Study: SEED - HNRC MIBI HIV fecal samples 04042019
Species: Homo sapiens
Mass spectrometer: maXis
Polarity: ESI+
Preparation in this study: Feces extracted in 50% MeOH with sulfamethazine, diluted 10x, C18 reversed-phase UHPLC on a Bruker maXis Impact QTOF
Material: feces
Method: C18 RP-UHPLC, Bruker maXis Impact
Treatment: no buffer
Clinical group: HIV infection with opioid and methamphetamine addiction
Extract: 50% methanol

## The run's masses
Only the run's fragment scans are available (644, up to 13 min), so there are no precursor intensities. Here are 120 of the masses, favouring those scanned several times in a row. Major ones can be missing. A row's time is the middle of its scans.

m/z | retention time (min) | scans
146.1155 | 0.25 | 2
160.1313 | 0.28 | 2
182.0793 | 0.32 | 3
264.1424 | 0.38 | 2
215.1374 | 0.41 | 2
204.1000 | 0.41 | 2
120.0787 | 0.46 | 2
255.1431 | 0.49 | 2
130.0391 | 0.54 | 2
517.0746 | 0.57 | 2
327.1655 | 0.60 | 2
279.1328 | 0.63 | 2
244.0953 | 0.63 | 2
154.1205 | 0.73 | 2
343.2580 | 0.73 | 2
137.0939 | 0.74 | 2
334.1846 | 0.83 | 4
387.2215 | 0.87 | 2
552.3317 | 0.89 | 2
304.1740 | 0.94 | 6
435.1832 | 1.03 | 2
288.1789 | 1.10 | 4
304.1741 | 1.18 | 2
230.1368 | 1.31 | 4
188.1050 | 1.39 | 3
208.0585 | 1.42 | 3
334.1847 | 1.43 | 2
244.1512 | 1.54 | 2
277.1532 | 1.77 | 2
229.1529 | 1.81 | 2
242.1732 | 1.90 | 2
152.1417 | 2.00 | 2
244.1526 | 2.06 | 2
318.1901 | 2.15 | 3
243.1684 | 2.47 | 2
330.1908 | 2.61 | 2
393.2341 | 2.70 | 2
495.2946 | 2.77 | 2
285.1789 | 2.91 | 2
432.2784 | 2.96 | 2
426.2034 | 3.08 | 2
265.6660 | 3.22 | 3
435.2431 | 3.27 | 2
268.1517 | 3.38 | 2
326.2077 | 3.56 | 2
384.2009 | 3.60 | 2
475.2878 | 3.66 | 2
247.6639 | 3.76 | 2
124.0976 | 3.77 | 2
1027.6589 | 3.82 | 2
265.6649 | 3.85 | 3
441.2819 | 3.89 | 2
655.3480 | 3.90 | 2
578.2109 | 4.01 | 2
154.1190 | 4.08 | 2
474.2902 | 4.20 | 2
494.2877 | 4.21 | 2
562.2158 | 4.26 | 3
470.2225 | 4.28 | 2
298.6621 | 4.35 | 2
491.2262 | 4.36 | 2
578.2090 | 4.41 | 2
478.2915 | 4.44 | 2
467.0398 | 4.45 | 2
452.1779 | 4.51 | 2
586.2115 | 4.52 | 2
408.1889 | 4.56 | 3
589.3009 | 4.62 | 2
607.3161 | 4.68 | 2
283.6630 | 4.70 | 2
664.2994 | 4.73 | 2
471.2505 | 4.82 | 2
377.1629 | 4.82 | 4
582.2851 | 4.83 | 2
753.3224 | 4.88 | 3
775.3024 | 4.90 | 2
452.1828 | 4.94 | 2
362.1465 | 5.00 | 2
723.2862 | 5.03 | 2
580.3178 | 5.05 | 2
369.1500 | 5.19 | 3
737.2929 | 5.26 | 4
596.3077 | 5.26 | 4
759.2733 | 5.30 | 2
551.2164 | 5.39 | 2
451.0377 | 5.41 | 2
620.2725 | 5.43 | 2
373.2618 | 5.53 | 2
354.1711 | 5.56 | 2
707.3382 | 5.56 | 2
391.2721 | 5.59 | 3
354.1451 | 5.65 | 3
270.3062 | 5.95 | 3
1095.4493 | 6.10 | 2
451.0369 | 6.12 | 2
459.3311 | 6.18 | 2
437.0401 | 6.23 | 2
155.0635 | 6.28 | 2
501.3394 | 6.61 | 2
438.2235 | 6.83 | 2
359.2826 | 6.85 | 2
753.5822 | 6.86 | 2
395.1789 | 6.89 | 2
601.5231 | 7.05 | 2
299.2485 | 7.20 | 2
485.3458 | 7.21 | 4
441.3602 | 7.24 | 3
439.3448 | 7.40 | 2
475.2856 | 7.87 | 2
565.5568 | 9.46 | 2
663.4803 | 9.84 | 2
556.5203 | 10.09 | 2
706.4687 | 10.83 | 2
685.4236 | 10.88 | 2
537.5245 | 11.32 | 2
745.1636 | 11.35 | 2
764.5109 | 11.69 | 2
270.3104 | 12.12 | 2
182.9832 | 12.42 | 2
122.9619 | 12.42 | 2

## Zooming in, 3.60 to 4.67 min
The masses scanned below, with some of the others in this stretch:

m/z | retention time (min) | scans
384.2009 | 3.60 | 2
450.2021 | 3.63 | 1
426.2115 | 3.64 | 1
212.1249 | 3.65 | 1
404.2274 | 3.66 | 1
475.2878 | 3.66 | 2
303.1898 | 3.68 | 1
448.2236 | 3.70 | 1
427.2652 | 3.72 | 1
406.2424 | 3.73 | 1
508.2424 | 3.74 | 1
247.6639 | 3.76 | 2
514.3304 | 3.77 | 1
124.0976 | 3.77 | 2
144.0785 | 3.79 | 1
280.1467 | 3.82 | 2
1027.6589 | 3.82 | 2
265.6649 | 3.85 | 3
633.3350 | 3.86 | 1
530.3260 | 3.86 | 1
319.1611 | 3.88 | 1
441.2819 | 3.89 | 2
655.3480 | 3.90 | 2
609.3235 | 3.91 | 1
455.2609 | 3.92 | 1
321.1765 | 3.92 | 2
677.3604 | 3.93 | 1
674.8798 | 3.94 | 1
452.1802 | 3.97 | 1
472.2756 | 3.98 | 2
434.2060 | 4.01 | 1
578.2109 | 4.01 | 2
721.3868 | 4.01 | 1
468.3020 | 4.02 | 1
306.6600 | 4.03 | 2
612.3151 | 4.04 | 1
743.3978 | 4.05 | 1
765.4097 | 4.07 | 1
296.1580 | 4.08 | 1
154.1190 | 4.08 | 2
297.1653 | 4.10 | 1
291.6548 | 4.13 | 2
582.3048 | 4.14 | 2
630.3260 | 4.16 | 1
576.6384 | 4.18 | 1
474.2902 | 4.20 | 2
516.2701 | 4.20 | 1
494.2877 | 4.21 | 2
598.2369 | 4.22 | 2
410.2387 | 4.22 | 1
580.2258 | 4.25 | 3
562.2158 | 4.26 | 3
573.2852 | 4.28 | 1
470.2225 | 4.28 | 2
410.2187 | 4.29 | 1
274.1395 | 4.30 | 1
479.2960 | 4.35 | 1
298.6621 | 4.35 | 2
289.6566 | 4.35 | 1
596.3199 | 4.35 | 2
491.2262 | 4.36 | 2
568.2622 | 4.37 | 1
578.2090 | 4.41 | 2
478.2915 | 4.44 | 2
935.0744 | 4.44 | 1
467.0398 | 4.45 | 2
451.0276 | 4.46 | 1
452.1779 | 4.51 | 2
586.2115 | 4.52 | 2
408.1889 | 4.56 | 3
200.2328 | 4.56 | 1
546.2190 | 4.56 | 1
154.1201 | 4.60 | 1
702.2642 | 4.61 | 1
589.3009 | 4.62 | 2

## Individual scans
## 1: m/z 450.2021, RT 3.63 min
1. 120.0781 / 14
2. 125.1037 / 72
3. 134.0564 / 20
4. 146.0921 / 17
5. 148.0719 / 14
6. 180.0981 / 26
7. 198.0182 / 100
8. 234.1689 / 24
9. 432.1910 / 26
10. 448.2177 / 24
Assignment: Ion formula probably C22H32N3O5S+. This scan alone may not settle the call. Confidence 0.71.
Assigned peaks:
134.0564 C3H8N3O3+
146.0921 C5H12N3O2+
148.0719 C4H10N3O3+
180.0981 C5H14N3O4+
234.1689 C11H24NO4+
432.1910 C22H30N3O4S+
Chance of each structure for C22H31N3O5S [M+H]+:
CC(=O)Nc1ccc(S(=O)(=O)N(CC(O)C(N)Cc2ccccc2)CC(C)(C)O)cc1 (in silico) 9%
CC(=O)Nc1ccc(S(=O)(=O)N(CC(C)CO)CC(O)C(N)Cc2ccccc2)cc1 (in silico) 3%
something else 88%

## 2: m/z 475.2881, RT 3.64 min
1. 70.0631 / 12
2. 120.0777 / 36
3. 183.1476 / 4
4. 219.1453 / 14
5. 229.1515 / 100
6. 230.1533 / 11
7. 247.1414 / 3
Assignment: The ion is C25H39N4O5+. Much of the strong signal is not assigned to this ion.

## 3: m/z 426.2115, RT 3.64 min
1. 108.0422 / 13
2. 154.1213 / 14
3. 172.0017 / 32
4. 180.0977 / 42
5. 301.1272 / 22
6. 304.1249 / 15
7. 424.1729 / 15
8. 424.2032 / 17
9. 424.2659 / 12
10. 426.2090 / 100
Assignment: Ion formula probably C22H28N5O4+. This scan alone may not settle the call. Confidence 0.76.
Assigned peaks:
180.0977 C5H14N3O4+
301.1272 C15H17N4O3+
426.2090 C22H28N5O4+ precursor

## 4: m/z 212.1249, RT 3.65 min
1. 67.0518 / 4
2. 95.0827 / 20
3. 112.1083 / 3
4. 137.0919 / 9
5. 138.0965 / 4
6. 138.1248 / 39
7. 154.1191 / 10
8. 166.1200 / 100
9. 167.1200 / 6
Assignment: Losses from the precursor: CH2O2 to 166.1200, C2H2O3 to 138.1248. No confident formula. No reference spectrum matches.

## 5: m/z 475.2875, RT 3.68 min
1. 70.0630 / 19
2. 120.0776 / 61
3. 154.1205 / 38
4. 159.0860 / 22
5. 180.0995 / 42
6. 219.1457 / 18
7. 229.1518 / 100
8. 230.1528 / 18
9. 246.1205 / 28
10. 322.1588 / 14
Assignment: C25H39N4O5+; most likely C25H38N4O5 as [M+H]+. No structure assigned. This scan alone may not settle the call. Confidence 0.76.
Assigned peaks:
120.0776 C3H10N3O2+
159.0860 C5H11N4O2+
219.1457 C8H19N4O3+
Chance of each structure for C25H38N4O5 [M+H]+:
CCC(C)C(NC(=O)C1CCCN1C(=O)C(Cc1ccccc1)NC(=O)C(N)C(C)C)C(=O)O (in silico) 10%
CC(C)CC(NC(=O)C1CCCN1C(=O)C(Cc1ccccc1)NC(=O)C(N)C(C)C)C(=O)O (in silico) 4%
something else 86%

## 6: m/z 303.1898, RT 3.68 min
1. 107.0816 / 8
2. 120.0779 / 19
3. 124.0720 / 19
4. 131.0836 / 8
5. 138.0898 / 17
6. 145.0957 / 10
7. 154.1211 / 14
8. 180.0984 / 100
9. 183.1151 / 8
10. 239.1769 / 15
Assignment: Low-mass fragments fit 145.0957 C6H13N2O2+. Tentative formulas, best first: C14H27N2O5+, score 0.38. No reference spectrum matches.

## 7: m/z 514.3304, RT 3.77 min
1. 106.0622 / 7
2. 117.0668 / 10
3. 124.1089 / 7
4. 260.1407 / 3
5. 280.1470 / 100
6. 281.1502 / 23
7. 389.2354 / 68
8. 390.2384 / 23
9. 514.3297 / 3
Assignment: [M+H]+, C29H41F2N5O, Cc1nnc(C(C)C)n1C1CC2CCC(C1)N2CCC(NC(=O)C1CCC(F)(F)CC1)c1ccccc1, Maraviroc [level 2].
Assigned peaks:
280.1470 C19H19FN+
389.2354 C26H30FN2+
514.3297 C29H42F2N5O+ precursor

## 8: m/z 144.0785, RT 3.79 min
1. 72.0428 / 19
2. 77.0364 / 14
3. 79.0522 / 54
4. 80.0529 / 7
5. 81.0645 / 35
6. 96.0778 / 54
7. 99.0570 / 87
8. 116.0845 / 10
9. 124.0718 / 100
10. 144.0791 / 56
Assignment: Losses from the precursor: HF to 124.0718, CH3NO to 99.0570. No confident formula. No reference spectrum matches.

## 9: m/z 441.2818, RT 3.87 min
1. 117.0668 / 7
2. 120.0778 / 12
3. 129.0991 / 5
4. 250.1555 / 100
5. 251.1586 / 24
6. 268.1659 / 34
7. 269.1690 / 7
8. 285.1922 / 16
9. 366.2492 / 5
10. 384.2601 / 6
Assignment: C25H37N4O3+; most likely C25H36N4O3 as [M+H]+. No structure assigned. Confidence 0.89. Likely class: Carboxylic acids and derivatives.
Assigned peaks:
117.0668 C4H9N2O2+
250.1555 C13H20N3O2+
268.1659 C13H22N3O3+
285.1922 C13H25N4O3+
Chance of each structure for C25H36N4O3 [M+H]+:
CNC(=O)NC(C(=O)NC(Cc1ccccc1)CC(O)C(N)Cc1ccccc1)C(C)C (in silico) 17%
something else 83%

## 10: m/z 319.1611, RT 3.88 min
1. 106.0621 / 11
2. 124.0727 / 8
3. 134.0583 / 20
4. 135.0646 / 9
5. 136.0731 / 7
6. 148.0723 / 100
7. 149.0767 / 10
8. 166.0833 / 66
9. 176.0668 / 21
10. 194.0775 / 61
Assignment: Tentative formulas, best first: C12H23N4O6+, score 0.23. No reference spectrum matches.

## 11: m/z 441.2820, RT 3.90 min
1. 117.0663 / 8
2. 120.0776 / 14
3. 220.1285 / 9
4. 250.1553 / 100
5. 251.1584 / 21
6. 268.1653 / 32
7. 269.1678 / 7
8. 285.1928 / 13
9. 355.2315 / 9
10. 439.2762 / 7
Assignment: C25H37N4O3+; most likely C25H36N4O3 as [M+H]+. No structure assigned. Confidence 0.87. Likely class: Carboxylic acids and derivatives.
Assigned peaks:
117.0663 C4H9N2O2+
250.1553 C13H20N3O2+
268.1653 C13H22N3O3+
285.1928 C13H25N4O3+
Chance of each structure for C25H36N4O3 [M+H]+:
CNC(=O)NC(C(=O)NC(Cc1ccccc1)CC(O)C(N)Cc1ccccc1)C(C)C (in silico) 17%
something else 83%

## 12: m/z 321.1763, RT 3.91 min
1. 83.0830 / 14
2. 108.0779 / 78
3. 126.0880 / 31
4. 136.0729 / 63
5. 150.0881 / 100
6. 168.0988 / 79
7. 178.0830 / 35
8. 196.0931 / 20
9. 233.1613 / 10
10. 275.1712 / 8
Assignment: Tentative formulas, best first: C12H25N4O6+, score 0.23. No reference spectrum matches.

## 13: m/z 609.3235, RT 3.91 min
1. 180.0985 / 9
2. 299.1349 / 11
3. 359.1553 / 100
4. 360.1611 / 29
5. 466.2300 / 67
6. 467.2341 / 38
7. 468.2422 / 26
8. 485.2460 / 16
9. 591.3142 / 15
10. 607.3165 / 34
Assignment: C33H45N4O7+; most likely C33H44N4O7 as [M+H]+. No structure assigned. Confidence 0.98.
Assigned peaks:
180.0985 C5H14N3O4+
299.1349 C12H19N4O5+
359.1553 C14H23N4O7+
466.2300 C26H32N3O5+
467.2341 C30H31N2O3+
485.2460 C30H33N2O4+
591.3142 C33H43N4O6+

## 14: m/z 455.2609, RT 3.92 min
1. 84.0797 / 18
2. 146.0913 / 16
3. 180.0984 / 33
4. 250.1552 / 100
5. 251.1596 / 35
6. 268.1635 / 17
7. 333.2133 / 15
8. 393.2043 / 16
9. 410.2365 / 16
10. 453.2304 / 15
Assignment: Ion formula probably C25H35N4O4+. This scan alone may not settle the call. Confidence 0.73.
Assigned peaks:
84.0797 C5H10N+
146.0913 C5H12N3O2+
180.0984 C5H14N3O4+
250.1552 C13H20N3O2+
268.1635 C13H22N3O3+

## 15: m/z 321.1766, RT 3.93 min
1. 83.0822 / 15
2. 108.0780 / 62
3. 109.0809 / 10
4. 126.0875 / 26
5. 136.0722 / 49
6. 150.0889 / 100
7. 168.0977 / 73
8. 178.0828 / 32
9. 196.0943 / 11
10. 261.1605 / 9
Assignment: Tentative formulas, best first: C12H25N4O6+, score 0.20. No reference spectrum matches.

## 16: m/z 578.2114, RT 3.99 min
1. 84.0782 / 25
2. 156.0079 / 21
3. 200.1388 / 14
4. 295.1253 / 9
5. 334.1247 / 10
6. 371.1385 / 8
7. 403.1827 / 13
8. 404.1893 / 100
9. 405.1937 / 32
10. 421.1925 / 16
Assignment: Tentative formulas, best first: C24H36NO15+, score 0.29. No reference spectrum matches.

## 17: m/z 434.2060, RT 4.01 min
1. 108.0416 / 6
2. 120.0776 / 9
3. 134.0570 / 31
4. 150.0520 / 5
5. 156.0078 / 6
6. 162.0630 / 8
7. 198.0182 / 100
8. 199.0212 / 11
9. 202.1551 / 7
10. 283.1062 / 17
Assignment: [M+H]+ of C22H31N3O4S, probably CC(=O)Nc1ccc(S(=O)(=O)N(CC(C)C)CC(O)C(N)Cc2ccccc2)cc1. Confidence 0.77.
Assigned peaks:
120.0776 C3H10N3O2+
150.0520 C3H8N3O4+
202.1551 C9H20N3O2+
283.1062 C16H15N2O3+
Chance of each structure for C22H31N3O4S [M+H]+:
CC(=O)Nc1ccc(S(=O)(=O)N(CC(C)C)CC(O)C(N)Cc2ccccc2)cc1 77%
something else 23%

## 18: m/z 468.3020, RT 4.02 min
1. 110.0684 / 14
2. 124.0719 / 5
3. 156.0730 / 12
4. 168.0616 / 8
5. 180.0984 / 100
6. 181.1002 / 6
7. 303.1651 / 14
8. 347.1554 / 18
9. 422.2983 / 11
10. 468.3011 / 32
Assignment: Ion formula probably C24H42N3O6+. Confidence 0.77.
Assigned peaks:
168.0616 C3H10N3O5+
180.0984 C5H14N3O4+
422.2983 C23H40N3O4+
468.3011 C24H42N3O6+ precursor

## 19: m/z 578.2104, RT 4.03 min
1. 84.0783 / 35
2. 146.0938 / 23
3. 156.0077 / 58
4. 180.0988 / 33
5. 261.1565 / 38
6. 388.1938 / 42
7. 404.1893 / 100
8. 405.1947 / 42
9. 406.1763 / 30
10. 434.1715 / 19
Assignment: No confident formula. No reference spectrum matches.

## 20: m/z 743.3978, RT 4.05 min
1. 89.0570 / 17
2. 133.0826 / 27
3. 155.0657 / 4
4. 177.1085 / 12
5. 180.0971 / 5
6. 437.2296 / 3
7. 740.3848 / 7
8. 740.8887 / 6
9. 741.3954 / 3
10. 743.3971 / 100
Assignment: No confident formula. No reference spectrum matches.

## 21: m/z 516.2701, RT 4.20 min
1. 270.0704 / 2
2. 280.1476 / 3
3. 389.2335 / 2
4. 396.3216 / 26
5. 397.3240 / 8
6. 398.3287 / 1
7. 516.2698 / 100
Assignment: Ion formula probably C27H43NNaO5S+. Confidence 0.69.
Assigned peaks:
396.3216 C25H43NNaO+
516.2698 C27H43NNaO5S+ precursor

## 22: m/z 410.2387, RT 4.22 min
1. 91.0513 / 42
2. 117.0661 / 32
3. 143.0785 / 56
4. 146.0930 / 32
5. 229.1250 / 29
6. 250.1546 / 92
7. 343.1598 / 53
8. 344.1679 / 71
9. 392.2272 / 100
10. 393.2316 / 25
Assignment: Losses from the precursor: H2O to 392.2272. No confident formula. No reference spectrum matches.

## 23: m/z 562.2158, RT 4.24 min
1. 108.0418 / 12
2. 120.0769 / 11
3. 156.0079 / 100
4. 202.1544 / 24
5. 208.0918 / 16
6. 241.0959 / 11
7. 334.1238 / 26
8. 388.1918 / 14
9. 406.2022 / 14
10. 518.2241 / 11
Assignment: [M+H]+ of C26H32FN5O6S; best candidate, uncertain: CC(C)CN(CC(O)C(Cc1ccccc1)NC(=O)Cn1cc(F)c(=O)[nH]c1=O)S(=O)(=O)c1ccc(N)cc1. Confidence 0.68.
Assigned peaks:
120.0769 C3H10N3O2+
202.1544 C9H20N3O2+
518.2241 C25H33FN5O4S+
Chance of each structure for C26H32FN5O6S [M+H]+:
CC(C)CN(CC(O)C(Cc1ccccc1)NC(=O)Cn1cc(F)c(=O)[nH]c1=O)S(=O)(=O)c1ccc(N)cc1 68%
something else 32%

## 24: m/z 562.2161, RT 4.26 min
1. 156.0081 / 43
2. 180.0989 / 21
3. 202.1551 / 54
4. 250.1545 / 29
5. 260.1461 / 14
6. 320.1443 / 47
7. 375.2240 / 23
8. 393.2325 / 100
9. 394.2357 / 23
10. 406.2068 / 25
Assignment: Ion formula probably C26H33FN5O6S+. This scan alone may not settle the call. Confidence 0.69.
Assigned peaks:
202.1551 C9H20N3O2+
Chance of each structure for C26H32FN5O6S [M+H]+:
CC(C)CN(CC(O)C(Cc1ccccc1)NC(=O)Cn1cc(F)c(=O)[nH]c1=O)S(=O)(=O)c1ccc(N)cc1 28%
something else 72%

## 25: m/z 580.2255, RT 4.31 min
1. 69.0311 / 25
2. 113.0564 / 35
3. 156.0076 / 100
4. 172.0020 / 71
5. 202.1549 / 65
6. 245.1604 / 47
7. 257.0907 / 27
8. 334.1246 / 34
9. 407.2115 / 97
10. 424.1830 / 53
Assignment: Ion formula probably C27H38N3O9S+. Confidence 0.58.
Assigned peaks:
202.1549 C9H20N3O2+
257.0907 C14H13N2O3+

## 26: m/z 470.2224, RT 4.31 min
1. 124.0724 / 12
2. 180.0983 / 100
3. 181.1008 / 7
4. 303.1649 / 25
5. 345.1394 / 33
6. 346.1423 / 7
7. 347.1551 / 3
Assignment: Ion formula probably C23H36NO7S+. This ion alone may not settle the call. Confidence 0.50.

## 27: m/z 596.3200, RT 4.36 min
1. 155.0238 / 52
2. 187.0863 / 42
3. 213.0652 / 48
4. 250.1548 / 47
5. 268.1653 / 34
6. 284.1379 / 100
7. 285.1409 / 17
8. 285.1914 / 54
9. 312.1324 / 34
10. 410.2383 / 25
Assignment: Tentative formulas, best first: C29H46N3O10+, score 0.08. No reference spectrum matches.

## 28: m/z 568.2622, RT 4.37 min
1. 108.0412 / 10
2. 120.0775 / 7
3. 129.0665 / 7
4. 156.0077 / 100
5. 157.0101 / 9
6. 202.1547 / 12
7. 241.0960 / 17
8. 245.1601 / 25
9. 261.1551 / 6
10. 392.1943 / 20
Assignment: C27H42N3O8S+; most likely C27H41N3O8S as [M+H]+. No structure assigned. Confidence 0.70.
Assigned peaks:
120.0775 C3H10N3O2+
129.0665 C5H9N2O2+
202.1547 C9H20N3O2+
241.0960 C14H13N2O2+

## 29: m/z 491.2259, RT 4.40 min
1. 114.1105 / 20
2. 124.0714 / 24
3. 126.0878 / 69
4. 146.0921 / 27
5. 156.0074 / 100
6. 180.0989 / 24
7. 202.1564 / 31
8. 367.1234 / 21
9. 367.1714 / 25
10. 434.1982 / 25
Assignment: Ion formula probably C26H35O9+. This scan alone may not settle the call. Much of the strong signal is not assigned to this ion.

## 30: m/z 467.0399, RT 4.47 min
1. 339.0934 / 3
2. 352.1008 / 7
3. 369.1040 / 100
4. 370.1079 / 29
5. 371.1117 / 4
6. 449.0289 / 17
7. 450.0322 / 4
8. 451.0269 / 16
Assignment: The ion is best explained as C16H14BrF2N8O2+.
Assigned peaks:
369.1040 C16H11F2N8O+
449.0289 C16H12BrF2N8O+

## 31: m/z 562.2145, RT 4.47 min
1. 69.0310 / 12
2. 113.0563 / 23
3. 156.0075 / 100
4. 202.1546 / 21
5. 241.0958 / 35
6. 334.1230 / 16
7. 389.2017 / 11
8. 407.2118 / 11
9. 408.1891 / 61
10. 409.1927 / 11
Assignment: C26H33FN5O6S+; most likely C26H32FN5O6S as [M+H]+. No structure assigned. Confidence 0.81.
Assigned peaks:
202.1546 C9H20N3O2+
Chance of each structure for C26H32FN5O6S [M+H]+:
CC(C)CN(CC(O)C(Cc1ccccc1)NC(=O)Cn1cc(F)c(=O)[nH]c1=O)S(=O)(=O)c1ccc(N)cc1 44%
something else 56%

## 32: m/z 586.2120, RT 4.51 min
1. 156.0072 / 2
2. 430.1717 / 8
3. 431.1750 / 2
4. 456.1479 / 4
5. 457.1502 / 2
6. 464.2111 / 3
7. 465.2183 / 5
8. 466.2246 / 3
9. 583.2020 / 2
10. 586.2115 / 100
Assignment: Tentative formulas, best first: C26H36NO14+, score 0.27. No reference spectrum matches.

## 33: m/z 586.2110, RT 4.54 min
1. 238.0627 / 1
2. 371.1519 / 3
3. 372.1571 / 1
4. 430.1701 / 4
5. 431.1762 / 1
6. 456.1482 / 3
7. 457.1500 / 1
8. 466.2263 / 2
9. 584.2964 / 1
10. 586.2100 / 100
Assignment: Tentative formulas, best first: C30H36NO9S+, score 0.08. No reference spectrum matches.

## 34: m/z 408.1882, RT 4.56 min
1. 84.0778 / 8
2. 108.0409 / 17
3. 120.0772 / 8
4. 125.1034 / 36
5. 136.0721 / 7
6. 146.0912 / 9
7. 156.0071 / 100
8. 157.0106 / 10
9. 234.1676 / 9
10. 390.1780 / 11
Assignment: Losses from the precursor: H2O to 390.1780. Low-mass fragments fit 146.0912 C5H12N3O2+. No confident formula. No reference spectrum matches.

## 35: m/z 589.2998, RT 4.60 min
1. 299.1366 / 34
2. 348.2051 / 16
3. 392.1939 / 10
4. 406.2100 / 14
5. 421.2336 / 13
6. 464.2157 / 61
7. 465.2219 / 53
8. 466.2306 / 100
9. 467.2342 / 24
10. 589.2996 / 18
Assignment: C33H41N4O6+; most likely C33H40N4O6 as [M+H]+. No structure assigned. Confidence 0.86.
Assigned peaks:
348.2051 C22H26N3O+
406.2100 C24H28N3O3+
464.2157 C26H30N3O5+
466.2306 C26H32N3O5+
589.2996 C33H41N4O6+ precursor
Chance of each structure for C33H40N4O6 [M+H]+:
CC=C1C(=CC2=NC(=Cc3[nH]c(CC4NC(=O)C(CC)=C4C)c(C)c3CCC(=O)O)C(CCC(=O)O)=C2C)NC(=O)C1C (in silico) 13%
something else 87%

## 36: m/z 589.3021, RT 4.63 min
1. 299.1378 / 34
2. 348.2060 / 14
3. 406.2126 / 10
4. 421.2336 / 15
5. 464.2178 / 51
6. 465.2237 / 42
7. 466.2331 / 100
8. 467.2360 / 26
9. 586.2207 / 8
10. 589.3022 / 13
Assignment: C33H41N4O6+; most likely C33H40N4O6 as [M+H]+. No structure assigned. Confidence 0.86. Likely class: Tetrapyrroles and derivatives.
Assigned peaks:
299.1378 C17H19N2O3+
348.2060 C22H26N3O+
465.2237 C28H33O6+
589.3022 C33H41N4O6+ precursor
Chance of each structure for C33H40N4O6 [M+H]+:
CC=C1C(=CC2=NC(=Cc3[nH]c(CC4NC(=O)C(CC)=C4C)c(C)c3CCC(=O)O)C(CCC(=O)O)=C2C)NC(=O)C1C (in silico) 13%
something else 87%

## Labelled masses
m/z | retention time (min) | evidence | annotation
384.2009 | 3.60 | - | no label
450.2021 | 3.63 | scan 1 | tentatively C22H32N3O5S+
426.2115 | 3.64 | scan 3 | tentatively C22H28N5O4+
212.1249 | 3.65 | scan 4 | no label
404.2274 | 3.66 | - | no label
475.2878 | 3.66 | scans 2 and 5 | probably C25H38N4O5 [M+H]+
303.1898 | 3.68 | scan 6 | no label
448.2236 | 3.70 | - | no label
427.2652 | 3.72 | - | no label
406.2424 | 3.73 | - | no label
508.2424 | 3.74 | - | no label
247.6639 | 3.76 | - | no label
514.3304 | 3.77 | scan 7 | putatively Maraviroc, C29H41F2N5O [M+H]+
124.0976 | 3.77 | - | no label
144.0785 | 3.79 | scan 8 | no label
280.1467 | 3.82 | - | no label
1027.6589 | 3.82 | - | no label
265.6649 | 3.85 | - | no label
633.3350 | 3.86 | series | likely an ethoxylated polymer, one of a series 44.026 Da apart in neutral mass
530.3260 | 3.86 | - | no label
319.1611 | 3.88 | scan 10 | no label
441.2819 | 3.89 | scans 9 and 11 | probably C25H36N4O3 [M+H]+
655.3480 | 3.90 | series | likely an ethoxylated polymer, one of a series 44.026 Da apart in neutral mass
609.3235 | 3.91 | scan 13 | probably C33H44N4O7 [M+H]+
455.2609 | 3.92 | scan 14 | tentatively C25H35N4O4+
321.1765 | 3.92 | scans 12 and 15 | no label
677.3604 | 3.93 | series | likely an ethoxylated polymer, one of a series 44.026 Da apart in neutral mass
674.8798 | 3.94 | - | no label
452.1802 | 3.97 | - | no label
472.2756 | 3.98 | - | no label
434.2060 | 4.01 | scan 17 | likely CC(=O)Nc1ccc(S(=O)(=O)N(CC(C)C)CC(O)C(N)Cc2ccccc2)cc1, C22H31N3O4S [M+H]+
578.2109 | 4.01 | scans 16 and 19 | no label
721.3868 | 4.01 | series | likely an ethoxylated polymer, one of a series 44.026 Da apart in neutral mass
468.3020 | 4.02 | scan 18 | tentatively C24H42N3O6+
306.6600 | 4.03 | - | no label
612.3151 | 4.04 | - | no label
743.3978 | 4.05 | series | likely an ethoxylated polymer, one of a series 44.026 Da apart in neutral mass
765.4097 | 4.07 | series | likely an ethoxylated polymer, one of a series 44.026 Da apart in neutral mass
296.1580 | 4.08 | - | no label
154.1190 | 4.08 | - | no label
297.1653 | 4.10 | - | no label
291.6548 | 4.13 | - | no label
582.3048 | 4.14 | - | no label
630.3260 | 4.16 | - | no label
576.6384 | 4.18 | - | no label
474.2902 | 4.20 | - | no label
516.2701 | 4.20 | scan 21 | tentatively C27H43NNaO5S+
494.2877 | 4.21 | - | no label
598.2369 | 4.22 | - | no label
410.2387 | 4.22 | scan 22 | no label
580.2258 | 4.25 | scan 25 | tentatively C27H38N3O9S+
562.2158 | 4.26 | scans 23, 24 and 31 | tentatively CC(C)CN(CC(O)C(Cc1ccccc1)NC(=O)Cn1cc(F)c(=O)[nH]c1=O)S(=O)(=O)c1ccc(N)cc1, C26H32FN5O6S [M+H]+
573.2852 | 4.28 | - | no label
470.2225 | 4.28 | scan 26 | tentatively C23H36NO7S+
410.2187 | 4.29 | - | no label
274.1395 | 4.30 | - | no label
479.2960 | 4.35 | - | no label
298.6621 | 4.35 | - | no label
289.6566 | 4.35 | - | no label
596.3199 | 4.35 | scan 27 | no label
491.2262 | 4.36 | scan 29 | tentatively C26H35O9+ (the spectrum may be mixed)
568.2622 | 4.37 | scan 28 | probably C27H41N3O8S [M+H]+
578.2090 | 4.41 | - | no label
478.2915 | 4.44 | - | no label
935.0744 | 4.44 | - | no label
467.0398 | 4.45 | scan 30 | C16H14BrF2N8O2+
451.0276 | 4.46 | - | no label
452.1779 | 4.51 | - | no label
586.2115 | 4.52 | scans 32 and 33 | no label
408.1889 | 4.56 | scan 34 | no label
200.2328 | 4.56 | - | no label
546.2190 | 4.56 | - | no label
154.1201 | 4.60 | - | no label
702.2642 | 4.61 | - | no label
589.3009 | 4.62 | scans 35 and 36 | probably C33H40N4O6 [M+H]+